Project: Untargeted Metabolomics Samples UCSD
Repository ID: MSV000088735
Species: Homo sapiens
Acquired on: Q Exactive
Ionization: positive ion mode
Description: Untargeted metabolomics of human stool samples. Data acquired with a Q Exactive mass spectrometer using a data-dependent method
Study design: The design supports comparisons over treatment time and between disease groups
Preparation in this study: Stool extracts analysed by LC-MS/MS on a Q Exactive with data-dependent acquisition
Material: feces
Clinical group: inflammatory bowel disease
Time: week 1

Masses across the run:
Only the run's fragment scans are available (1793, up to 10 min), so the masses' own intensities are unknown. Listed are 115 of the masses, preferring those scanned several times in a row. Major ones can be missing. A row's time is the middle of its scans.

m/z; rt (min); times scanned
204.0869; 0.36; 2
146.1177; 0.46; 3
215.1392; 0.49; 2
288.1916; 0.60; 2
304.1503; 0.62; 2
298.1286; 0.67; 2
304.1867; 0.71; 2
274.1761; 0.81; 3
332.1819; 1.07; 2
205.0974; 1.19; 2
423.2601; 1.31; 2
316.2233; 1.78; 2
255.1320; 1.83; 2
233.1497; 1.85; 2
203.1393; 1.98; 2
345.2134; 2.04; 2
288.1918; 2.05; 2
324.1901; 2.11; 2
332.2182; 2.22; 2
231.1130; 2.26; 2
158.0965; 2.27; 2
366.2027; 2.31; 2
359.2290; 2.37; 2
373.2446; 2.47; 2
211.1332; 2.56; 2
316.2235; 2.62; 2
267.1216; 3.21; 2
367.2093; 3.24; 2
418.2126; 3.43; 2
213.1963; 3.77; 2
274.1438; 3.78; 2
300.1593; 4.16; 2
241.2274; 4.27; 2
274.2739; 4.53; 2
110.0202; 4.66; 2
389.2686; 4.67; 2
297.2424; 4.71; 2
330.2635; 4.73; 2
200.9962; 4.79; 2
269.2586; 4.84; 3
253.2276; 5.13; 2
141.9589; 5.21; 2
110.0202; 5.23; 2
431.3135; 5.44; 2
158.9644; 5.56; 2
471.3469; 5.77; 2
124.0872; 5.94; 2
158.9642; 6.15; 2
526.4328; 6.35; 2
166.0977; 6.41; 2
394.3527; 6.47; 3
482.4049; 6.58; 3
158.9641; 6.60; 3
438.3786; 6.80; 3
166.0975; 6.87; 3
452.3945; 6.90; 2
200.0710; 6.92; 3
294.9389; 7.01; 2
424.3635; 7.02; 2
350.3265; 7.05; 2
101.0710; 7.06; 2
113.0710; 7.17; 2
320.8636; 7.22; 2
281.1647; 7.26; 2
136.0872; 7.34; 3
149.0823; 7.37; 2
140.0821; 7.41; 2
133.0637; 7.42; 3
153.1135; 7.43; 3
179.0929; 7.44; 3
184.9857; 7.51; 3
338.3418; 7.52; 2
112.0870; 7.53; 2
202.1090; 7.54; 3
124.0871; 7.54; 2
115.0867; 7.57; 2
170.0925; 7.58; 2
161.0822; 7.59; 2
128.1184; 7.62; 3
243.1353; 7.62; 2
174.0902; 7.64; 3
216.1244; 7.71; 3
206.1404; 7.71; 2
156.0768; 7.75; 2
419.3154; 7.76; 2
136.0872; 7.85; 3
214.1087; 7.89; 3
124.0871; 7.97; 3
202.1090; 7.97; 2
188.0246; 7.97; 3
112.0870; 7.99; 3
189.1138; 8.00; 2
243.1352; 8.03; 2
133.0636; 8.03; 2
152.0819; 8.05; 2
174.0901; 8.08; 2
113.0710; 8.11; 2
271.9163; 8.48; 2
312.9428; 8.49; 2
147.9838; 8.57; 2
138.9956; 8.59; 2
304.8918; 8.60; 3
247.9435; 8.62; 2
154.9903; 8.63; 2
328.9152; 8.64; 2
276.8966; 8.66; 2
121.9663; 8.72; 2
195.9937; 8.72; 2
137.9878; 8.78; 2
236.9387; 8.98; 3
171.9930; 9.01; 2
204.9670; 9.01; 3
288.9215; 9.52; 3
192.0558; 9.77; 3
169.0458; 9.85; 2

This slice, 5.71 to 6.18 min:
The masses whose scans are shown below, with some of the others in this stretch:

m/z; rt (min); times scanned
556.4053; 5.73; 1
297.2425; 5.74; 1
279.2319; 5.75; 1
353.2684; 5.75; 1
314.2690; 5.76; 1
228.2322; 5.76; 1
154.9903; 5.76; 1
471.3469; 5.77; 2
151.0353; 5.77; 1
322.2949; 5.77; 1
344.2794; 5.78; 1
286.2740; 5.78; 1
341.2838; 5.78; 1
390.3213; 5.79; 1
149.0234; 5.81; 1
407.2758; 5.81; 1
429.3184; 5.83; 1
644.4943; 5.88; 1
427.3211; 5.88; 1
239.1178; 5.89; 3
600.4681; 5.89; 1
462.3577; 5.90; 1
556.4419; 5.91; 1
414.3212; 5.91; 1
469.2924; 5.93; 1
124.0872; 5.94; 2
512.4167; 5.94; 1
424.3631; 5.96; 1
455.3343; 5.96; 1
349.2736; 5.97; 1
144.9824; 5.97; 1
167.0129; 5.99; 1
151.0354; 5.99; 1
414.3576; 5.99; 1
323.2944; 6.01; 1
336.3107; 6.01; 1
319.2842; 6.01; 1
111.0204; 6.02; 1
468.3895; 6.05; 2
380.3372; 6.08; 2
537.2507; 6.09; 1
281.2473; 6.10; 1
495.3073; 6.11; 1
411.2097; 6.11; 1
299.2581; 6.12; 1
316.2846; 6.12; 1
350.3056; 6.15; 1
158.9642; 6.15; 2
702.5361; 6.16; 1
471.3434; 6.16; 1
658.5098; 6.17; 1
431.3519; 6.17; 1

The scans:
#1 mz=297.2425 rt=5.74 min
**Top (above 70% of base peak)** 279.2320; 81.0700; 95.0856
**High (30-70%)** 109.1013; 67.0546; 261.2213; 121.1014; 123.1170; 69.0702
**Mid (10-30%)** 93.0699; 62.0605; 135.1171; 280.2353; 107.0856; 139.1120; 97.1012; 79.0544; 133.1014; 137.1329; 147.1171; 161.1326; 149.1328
Tentatively the lipid FA 18:1;O2 (C18H34O4, [M+H-H2O]+). Estimated probability 0.55.
Peak formulas, by exact mass: 67.0546 C5H7+ | 69.0702 C5H9+ | 79.0544 C6H7+ | 81.0700 C6H9+ | 93.0699 C7H9+ | 95.0856 C7H11+ | 97.1012 C7H13+ | 107.0856 C8H11+ (loss of C10H22O3) | 109.1013 C8H13+ (loss of C10H20O3) | 121.1014 C9H13+ (loss of C9H20O3) | 123.1170 C9H15+ (loss of C9H18O3) | 133.1014 C10H13+ | 135.1171 C10H15+ (loss of C8H18O3) | 137.1329 C10H17+ (loss of C8H16O3) | 139.1120 C9H15O+ (loss of C9H18O2) | 147.1171 C11H15+ | 149.1328 C11H17+ (loss of C7H16O3) | 161.1326 C12H17+ | 261.2213 C18H29O+ (loss of 2 H2O) | 279.2320 C18H31O2+ (loss of H2O)

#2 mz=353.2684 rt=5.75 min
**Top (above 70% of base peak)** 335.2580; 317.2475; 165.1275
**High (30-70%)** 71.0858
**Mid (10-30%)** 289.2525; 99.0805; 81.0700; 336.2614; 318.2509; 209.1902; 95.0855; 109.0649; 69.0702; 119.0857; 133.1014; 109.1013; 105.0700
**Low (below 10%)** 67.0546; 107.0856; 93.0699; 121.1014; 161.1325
Likely formula C21H36O4 ([M+H]+, ion C21H37O4+). Estimated probability 0.92.
Peak formulas, by exact mass: 67.0546 C5H7+ | 69.0702 C5H9+ | 71.0858 C5H11+ | 81.0700 C6H9+ | 93.0699 C7H9+ | 95.0855 C7H11+ | 99.0805 C6H11O+ | 105.0700 C8H9+ | 107.0856 C8H11+ | 109.0649 C7H9O+ | 109.1013 C8H13+ | 119.0857 C9H11+ | 121.1014 C9H13+ | 133.1014 C10H13+ | 161.1325 C12H17+ (loss of C9H20O4) | 165.1275 C11H17O+ (loss of C10H20O3) | 209.1902 C14H25O+ (loss of C7H12O3) | 289.2525 C20H33O+ (loss of CH2O2 + H2O) | 317.2475 C21H33O2+ (loss of 2 H2O) | 335.2580 C21H35O3+ (loss of H2O)

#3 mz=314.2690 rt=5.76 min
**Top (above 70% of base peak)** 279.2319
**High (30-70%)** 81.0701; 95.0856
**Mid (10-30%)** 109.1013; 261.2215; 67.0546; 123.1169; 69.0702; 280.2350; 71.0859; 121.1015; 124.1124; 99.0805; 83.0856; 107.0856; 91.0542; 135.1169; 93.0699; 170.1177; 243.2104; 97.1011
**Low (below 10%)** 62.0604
The ion is C18H36NO3+. Estimated probability 1.00.
Peak formulas, by exact mass: 67.0546 C5H7+ | 69.0702 C5H9+ | 71.0859 C5H11+ | 81.0701 C6H9+ | 83.0856 C6H11+ | 91.0542 C7H7+ | 93.0699 C7H9+ | 95.0856 C7H11+ | 97.1011 C7H13+ | 99.0805 C6H11O+ | 107.0856 C8H11+ | 109.1013 C8H13+ | 121.1015 C9H13+ | 123.1169 C9H15+ (loss of C9H21NO3) | 135.1169 C10H15+ | 170.1177 C9H16NO2+ (loss of C9H20O) | 243.2104 C18H27+ | 261.2215 C18H29O+ (loss of 2 H2O + NH3) | 279.2319 C18H31O2+ (loss of H2O + NH3)

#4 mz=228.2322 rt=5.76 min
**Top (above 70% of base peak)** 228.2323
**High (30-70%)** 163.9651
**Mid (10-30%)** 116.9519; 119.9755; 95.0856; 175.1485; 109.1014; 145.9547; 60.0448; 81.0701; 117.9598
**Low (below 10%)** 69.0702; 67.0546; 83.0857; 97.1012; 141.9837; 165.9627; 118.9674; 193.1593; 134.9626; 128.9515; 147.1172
Ion formula probably C14H30NO+. This scan alone may not settle the call.

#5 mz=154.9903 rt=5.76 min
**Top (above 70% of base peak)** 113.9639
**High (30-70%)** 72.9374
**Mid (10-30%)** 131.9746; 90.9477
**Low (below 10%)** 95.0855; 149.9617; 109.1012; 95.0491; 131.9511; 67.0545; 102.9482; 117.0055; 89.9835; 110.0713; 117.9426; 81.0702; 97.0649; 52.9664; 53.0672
Likely inorganic or metal-containing ion. Estimated probability 0.80.

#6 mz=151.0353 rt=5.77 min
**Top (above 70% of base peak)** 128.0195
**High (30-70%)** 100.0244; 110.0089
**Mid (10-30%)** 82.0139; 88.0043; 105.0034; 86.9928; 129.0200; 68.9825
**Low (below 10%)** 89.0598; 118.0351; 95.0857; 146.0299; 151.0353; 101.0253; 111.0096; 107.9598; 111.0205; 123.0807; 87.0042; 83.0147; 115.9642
Reads as magnesium adduct ion (MgC5H7N2O2+). Estimated probability 0.79.

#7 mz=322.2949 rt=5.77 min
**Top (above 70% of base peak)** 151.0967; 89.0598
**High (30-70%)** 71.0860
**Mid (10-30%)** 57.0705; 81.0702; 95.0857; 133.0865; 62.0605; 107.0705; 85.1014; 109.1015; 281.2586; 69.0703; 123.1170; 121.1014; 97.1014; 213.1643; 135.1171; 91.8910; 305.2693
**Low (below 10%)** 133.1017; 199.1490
[M+NH4]+ of C17H36O4; a weak lead is 2-[2-(2-undecoxyethoxy)ethoxy]ethanol, CCCCCCCCCCCOCCOCCOCCO or something close to it. Estimated probability 0.66. Class: Organooxygen compounds.
Peak formulas, by exact mass: 57.0705 C4H9+ | 69.0703 C5H9+ | 71.0860 C5H11+ | 81.0702 C6H9+ | 85.1014 C6H13+ | 95.0857 C7H11+ | 97.1014 C7H13+ | 107.0705 C4H11O3+ | 109.1015 C8H13+ | 121.1014 C9H13+ | 123.1170 C9H15+ | 133.1017 C10H13+ | 135.1171 C10H15+ | 151.0967 C6H15O4+ (loss of C11H25N) | 305.2693 C17H37O4+ (loss of NH3)

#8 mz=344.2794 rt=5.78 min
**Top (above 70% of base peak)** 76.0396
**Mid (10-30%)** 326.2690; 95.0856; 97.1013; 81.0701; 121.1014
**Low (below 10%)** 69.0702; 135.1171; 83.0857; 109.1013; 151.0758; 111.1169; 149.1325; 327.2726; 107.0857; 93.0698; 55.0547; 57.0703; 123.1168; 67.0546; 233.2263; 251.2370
The ion is C19H38NO4+. Estimated probability 1.00. Class: Carboxylic acids and derivatives.
Peak formulas, by exact mass: 55.0547 C4H7+ | 57.0703 C4H9+ | 67.0546 C5H7+ | 69.0702 C5H9+ | 76.0396 C2H6NO2+ | 81.0701 C6H9+ | 83.0857 C6H11+ | 93.0698 C7H9+ | 95.0856 C7H11+ | 97.1013 C7H13+ | 107.0857 C8H11+ | 109.1013 C8H13+ | 111.1169 C8H15+ | 121.1014 C9H13+ | 123.1168 C9H15+ | 135.1171 C10H15+ | 149.1325 C11H17+ | 151.0758 C9H11O2+ | 233.2263 C17H29+ | 251.2370 C17H31O+ (loss of C2H7NO3) | 326.2690 C19H36NO3+ (loss of H2O)

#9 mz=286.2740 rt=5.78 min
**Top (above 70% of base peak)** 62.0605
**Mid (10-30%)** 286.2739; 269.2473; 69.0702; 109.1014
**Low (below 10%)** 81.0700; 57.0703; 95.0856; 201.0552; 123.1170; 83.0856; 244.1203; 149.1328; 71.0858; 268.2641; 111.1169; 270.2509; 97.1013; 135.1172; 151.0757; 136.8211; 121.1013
N-acylethanolamine; NAE 15:0; C17H35NO2; [M+H]+.
Peak formulas, by exact mass: 57.0703 C4H9+ | 62.0605 C2H8NO+ | 69.0702 C5H9+ | 71.0858 C5H11+ | 81.0700 C6H9+ | 83.0856 C6H11+ | 95.0856 C7H11+ | 109.1014 C8H13+ | 111.1169 C8H15+ (loss of C9H21NO2) | 123.1170 C9H15+ | 149.1328 C11H17+ | 268.2641 C17H34NO+ (loss of H2O) | 269.2473 C17H33O2+ (loss of NH3) | 286.2739 C17H36NO2+ (precursor)

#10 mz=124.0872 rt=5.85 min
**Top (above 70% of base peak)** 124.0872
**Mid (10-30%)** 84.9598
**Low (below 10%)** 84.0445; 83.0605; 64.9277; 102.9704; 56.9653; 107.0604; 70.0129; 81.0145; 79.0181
Ion formula probably C6H10N3+. The call may need more than this one scan.

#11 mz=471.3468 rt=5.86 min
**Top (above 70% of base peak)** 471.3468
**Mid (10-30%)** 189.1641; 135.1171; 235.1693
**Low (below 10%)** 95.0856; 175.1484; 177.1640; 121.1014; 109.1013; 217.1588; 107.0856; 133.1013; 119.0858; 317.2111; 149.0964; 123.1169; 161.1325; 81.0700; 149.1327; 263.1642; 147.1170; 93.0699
Neutral formula C30H46O4 ([M+H]+); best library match enoxolone, SMILES CC1(C(=O)O)CCC2(C)CCC3(C)C(=CC(=O)C4C5(C)CCC(O)C(C)(C)C5CCC43C)C2C1. Could also be CC1(C(=O)O)CCC2(C)CCC3(C)C(=C2C1)CC(=O)C1C2(C)CCC(O)C(C)(C)C2CCC13C. Class: Lipids and lipid-like molecules / Prenol lipids.
Peak formulas, by exact mass: 81.0700 C6H9+ | 93.0699 C7H9+ | 95.0856 C7H11+ | 107.0856 C8H11+ | 109.1013 C8H13+ | 119.0858 C9H11+ | 121.1014 C9H13+ | 123.1169 C9H15+ | 133.1013 C10H13+ | 135.1171 C10H15+ | 147.1170 C11H15+ | 149.0964 C10H13O+ | 149.1327 C11H17+ | 161.1325 C12H17+ | 175.1484 C13H19+ | 177.1640 C13H21+ | 189.1641 C14H21+ | 217.1588 C15H21O+ | 235.1693 C15H23O2+ | 263.1642 C16H23O3+ | 317.2111 C20H29O3+ (loss of C10H18O) | 471.3468 C30H47O4+ (precursor)

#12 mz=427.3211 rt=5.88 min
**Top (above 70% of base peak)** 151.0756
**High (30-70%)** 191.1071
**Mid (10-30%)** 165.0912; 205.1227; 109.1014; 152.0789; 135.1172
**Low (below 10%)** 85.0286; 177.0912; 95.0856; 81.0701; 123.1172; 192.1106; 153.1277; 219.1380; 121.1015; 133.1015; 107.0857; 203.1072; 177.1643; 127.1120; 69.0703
The ion is C28H43O3+. Estimated probability 1.00. Class: Prenol lipids.
Peak formulas, by exact mass: 81.0701 C6H9+ | 85.0286 C4H5O2+ | 95.0856 C7H11+ | 109.1014 C8H13+ | 123.1172 C9H15+ | 135.1172 C10H15+ | 151.0756 C9H11O2+ | 153.1277 C10H17O+ | 165.0912 C10H13O2+ | 177.0912 C11H13O2+ | 191.1071 C12H15O2+ | 205.1227 C13H17O2+ | 219.1380 C14H19O2+

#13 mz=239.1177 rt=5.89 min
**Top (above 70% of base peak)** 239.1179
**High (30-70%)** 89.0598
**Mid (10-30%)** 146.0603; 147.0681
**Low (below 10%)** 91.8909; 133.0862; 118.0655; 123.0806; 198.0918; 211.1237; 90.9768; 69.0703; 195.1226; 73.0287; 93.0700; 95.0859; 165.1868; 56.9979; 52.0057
Ion formula probably C15H15N2O+. The call may need more than this one scan. Estimated probability 0.84.
Peak formulas, by exact mass: 69.0703 C5H9+ (loss of C10H6N2O) | 93.0700 C7H9+ (loss of C8H6N2O) | 95.0859 C7H11+ (loss of C8H4N2O) | 118.0655 C8H8N+ (loss of C7H7NO) | 123.0806 C8H11O+ (loss of C7H4N2) | 146.0603 C9H8NO+ (loss of C6H7N) | 147.0681 C9H9NO+• | 198.0918 C13H12NO+ (loss of C2H3N) | 211.1237 C14H15N2+ (loss of CO) | 239.1179 C15H15N2O+ (precursor)

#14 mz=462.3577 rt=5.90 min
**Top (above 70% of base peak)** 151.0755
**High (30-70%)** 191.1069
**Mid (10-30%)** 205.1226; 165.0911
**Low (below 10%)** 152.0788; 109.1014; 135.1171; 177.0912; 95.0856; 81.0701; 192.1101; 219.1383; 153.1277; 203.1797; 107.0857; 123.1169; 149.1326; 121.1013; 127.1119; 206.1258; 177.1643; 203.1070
Likely formula C28H44O4 ([M+NH4]+, ion C28H48NO4+). Estimated probability 0.98. Class: Prenol lipids.
Peak formulas, by exact mass: 81.0701 C6H9+ | 95.0856 C7H11+ | 109.1014 C8H13+ | 135.1171 C10H15+ | 151.0755 C9H11O2+ | 153.1277 C10H17O+ | 165.0911 C10H13O2+ | 177.0912 C11H13O2+ | 191.1069 C12H15O2+ | 205.1226 C13H17O2+ | 219.1383 C14H19O2+

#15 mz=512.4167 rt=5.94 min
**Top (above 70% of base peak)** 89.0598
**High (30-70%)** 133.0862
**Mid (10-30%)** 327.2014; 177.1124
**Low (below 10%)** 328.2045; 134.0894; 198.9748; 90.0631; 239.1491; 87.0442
Likely formula C26H54O8 ([M+NH4]+, ion C26H58NO8+). Estimated probability 0.96. Class: Organooxygen compounds.
Peak formulas, by exact mass: 89.0598 C4H9O2+ | 133.0862 C6H13O3+ | 177.1124 C8H17O4+ | 327.2014 C14H31O8+ (loss of C12H27N)

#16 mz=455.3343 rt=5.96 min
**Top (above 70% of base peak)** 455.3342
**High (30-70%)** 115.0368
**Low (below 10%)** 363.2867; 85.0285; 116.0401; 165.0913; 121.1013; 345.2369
Likely formula C24H48O6 ([M+Na]+, ion C24H48NaO6+). Estimated probability 0.98.
Peak formulas, by exact mass: 115.0368 C3H8NaO3+ | 363.2867 C21H40NaO3+ (loss of C3H8O3) | 455.3342 C24H48NaO6+ (precursor)

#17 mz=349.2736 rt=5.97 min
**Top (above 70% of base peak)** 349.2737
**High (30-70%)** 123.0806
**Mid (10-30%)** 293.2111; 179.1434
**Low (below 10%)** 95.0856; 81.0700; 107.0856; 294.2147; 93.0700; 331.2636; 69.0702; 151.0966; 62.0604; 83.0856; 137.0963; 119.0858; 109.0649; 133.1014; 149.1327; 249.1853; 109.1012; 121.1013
The ion is C22H37O3+. Estimated probability 0.99.
Peak formulas, by exact mass: 69.0702 C5H9+ | 81.0700 C6H9+ | 83.0856 C6H11+ | 93.0700 C7H9+ | 95.0856 C7H11+ | 107.0856 C8H11+ | 109.0649 C7H9O+ | 109.1012 C8H13+ | 119.0858 C9H11+ | 121.1013 C9H13+ | 123.0806 C8H11O+ | 133.1014 C10H13+ | 137.0963 C9H13O+ | 149.1327 C11H17+ | 179.1434 C12H19O+ (loss of C10H18O2) | 249.1853 C16H25O2+ (loss of C6H12O) | 293.2111 C18H29O3+ (loss of C4H8) | 331.2636 C22H35O2+ (loss of H2O) | 349.2737 C22H37O3+ (precursor)

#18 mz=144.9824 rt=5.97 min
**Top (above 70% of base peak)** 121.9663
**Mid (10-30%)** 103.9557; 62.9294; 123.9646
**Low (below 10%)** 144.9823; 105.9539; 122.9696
Likely inorganic or metal-containing ion. Estimated probability 0.80.

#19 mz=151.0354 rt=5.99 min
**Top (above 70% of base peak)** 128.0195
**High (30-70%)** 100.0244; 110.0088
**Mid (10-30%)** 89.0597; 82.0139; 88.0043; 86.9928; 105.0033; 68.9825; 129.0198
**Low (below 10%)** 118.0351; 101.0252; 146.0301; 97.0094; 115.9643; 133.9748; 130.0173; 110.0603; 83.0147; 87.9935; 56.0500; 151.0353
Reads as magnesium adduct ion (MgC5H7N2O2+). Estimated probability 0.79.

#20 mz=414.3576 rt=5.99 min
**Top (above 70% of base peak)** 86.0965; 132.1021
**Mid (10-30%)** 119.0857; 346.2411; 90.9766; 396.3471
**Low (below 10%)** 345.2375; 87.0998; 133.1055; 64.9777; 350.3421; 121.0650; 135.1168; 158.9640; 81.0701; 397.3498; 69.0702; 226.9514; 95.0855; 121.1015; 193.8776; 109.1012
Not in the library, but it fragments like 3-hydroxyhexadecanoyl leucine (CCCCCCCCCCCCCC(O)CC(=O)NC(CC(C)C)C(=O)O) offset by +28.0313 = +C2H4. Formula C24H47NO4, [M+H]+. The scaffold is a hypothesis.
Peak formulas, by exact mass: 69.0702 C5H9+ | 81.0701 C6H9+ | 86.0965 C5H12N+ | 95.0855 C7H11+ | 109.1012 C8H13+ | 121.1015 C9H13+ | 132.1021 C6H14NO2+ | 135.1168 C10H15+ | 350.3421 C23H44NO+ (loss of CH2O2 + H2O) | 396.3471 C24H46NO3+ (loss of H2O)

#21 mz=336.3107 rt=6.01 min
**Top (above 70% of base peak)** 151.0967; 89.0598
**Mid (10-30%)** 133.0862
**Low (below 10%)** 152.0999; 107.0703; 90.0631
[M+NH4]+ of C18H38O4; probably Triethylene Glycol Monododecyl Ether, CCCCCCCCCCCCOCCOCCOCCO or a near isomer. Estimated probability 0.78. Class: Organooxygen compounds.
Peak formulas, by exact mass: 151.0967 C6H15O4+ (loss of C12H27N)

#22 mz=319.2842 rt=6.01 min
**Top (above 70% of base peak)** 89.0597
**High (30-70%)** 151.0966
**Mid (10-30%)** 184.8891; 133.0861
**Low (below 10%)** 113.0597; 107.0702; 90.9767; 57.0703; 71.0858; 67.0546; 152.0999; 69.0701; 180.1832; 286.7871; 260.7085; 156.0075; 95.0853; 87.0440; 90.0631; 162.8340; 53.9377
Appears at about the same time as scan 21, and the two masses fit one molecule, C18H38O4, as [M+NH4]+ there and [M+H]+ here. [M+H]+ of C18H38O4. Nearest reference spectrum Triethylene Glycol Monododecyl Ether, CCCCCCCCCCCCOCCOCCOCCO; the fit is partial, so an isomer is as likely. The spectrum does not place double bonds or branches.
Peak formulas, by exact mass: 57.0703 C4H9+ | 71.0858 C5H11+ | 107.0702 C4H11O3+ | 151.0966 C6H15O4+ (loss of C12H24)

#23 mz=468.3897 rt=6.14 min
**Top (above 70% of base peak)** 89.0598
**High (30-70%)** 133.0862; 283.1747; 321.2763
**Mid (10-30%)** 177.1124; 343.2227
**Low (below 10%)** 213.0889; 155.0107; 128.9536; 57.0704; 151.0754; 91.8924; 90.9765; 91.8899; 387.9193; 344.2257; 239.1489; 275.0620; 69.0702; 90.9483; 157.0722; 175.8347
[M+NH4]+ of C24H50O7; a weak lead is Hexaethylene glycol monododecyl ether, CCCCCCCCCCCCOCCOCCOCCOCCOCCOCCO or something close to it. Estimated probability 0.52. Class: Organooxygen compounds.
Peak formulas, by exact mass: 57.0704 C4H9+ | 69.0702 C5H9+ | 151.0754 C9H11O2+ | 239.1489 C10H23O6+ | 283.1747 C12H27O7+ (loss of C12H27N)

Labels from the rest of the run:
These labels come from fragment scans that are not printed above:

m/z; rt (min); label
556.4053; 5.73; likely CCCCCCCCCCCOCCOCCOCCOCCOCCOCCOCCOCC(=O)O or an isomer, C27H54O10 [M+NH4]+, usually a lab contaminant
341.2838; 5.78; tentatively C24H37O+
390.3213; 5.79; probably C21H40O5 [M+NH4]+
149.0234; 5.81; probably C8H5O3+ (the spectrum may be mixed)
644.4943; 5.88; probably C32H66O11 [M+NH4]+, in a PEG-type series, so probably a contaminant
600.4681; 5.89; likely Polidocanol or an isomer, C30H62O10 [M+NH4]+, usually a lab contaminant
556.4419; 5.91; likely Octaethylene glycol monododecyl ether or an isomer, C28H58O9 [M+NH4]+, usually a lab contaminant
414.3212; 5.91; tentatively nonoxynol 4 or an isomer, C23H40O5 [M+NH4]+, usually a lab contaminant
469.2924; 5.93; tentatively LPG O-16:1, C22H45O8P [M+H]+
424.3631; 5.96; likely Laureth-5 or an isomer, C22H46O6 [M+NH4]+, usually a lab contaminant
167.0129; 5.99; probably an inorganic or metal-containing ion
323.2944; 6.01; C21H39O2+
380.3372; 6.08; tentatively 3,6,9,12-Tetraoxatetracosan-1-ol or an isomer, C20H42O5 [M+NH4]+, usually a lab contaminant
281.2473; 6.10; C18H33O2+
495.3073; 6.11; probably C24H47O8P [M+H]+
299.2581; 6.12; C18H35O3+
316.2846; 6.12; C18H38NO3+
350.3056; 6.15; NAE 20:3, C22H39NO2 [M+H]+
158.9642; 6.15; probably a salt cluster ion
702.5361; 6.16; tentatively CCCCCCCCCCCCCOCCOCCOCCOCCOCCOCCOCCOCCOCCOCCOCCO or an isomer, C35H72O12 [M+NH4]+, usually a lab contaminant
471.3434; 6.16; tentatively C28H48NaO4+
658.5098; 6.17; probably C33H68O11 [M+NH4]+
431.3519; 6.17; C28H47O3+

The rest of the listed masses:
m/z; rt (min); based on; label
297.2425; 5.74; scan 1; tentatively FA 18:1;O2, C18H34O4 [M+H-H2O]+
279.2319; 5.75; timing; probably [M+H-2H2O]+ of the molecule that gives 297.2425 (tentatively FA 18:1;O2)
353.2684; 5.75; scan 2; probably C21H36O4 [M+H]+
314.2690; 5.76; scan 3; C18H36NO3+
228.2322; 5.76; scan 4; tentatively C14H30NO+
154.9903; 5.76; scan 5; probably an inorganic or metal-containing ion
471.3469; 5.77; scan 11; putatively enoxolone or an isomer, C30H46O4 [M+H]+
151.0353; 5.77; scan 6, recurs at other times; probably a magnesium adduct ion (perhaps background, or a peak's tail)
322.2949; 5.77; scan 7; tentatively 2-[2-(2-undecoxyethoxy)ethoxy]ethanol or an isomer, C17H36O4 [M+NH4]+, usually a lab contaminant
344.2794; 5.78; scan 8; C19H38NO4+
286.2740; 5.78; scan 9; NAE 15:0, C17H35NO2 [M+H]+
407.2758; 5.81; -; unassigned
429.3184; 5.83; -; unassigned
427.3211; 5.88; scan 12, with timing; probably [M+H-H2O]+ of the molecule that gives 462.3577 (C28H44O4)
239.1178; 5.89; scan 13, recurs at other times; tentatively C15H15N2O+ (perhaps background, or a peak's tail)
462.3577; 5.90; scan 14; probably C28H44O4 [M+NH4]+
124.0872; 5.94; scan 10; tentatively C6H10N3+
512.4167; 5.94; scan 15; probably C26H54O8 [M+NH4]+, in a PEG-type series, so probably a contaminant
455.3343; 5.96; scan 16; probably C24H48O6 [M+Na]+
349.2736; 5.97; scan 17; C22H37O3+
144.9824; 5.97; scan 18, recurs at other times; probably an inorganic or metal-containing ion (perhaps background, or a peak's tail)
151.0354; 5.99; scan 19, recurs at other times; probably a magnesium adduct ion (perhaps background, or a peak's tail)
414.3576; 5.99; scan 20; probably C24H47NO4 [M+H]+
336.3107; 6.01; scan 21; likely Triethylene Glycol Monododecyl Ether or an isomer, C18H38O4 [M+NH4]+, usually a lab contaminant
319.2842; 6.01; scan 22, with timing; probably [M+H]+ of the molecule that gives 336.3107 (likely Triethylene Glycol Monododecyl Ether or an isomer), usually a lab contaminant
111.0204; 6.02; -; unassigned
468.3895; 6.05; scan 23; tentatively Hexaethylene glycol monododecyl ether or an isomer, C24H50O7 [M+NH4]+, usually a lab contaminant
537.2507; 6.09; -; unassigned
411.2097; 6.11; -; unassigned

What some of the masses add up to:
- At 5.74 min, 2 masses probably come from one molecule, tentatively FA 18:1;O2 (C18H34O4): 297.2425 [M+H-H2O]+ and 279.2319 [M+H-2H2O]+.
- At 5.90 min, 2 masses probably come from one molecule, C28H44O4: 462.3577 [M+NH4]+ and 427.3211 [M+H-H2O]+.
- At 6.01 min, 2 masses probably come from one molecule, likely Triethylene Glycol Monododecyl Ether or an isomer (C18H38O4), usually a lab contaminant: 336.3107 [M+NH4]+ and 319.2842 [M+H]+.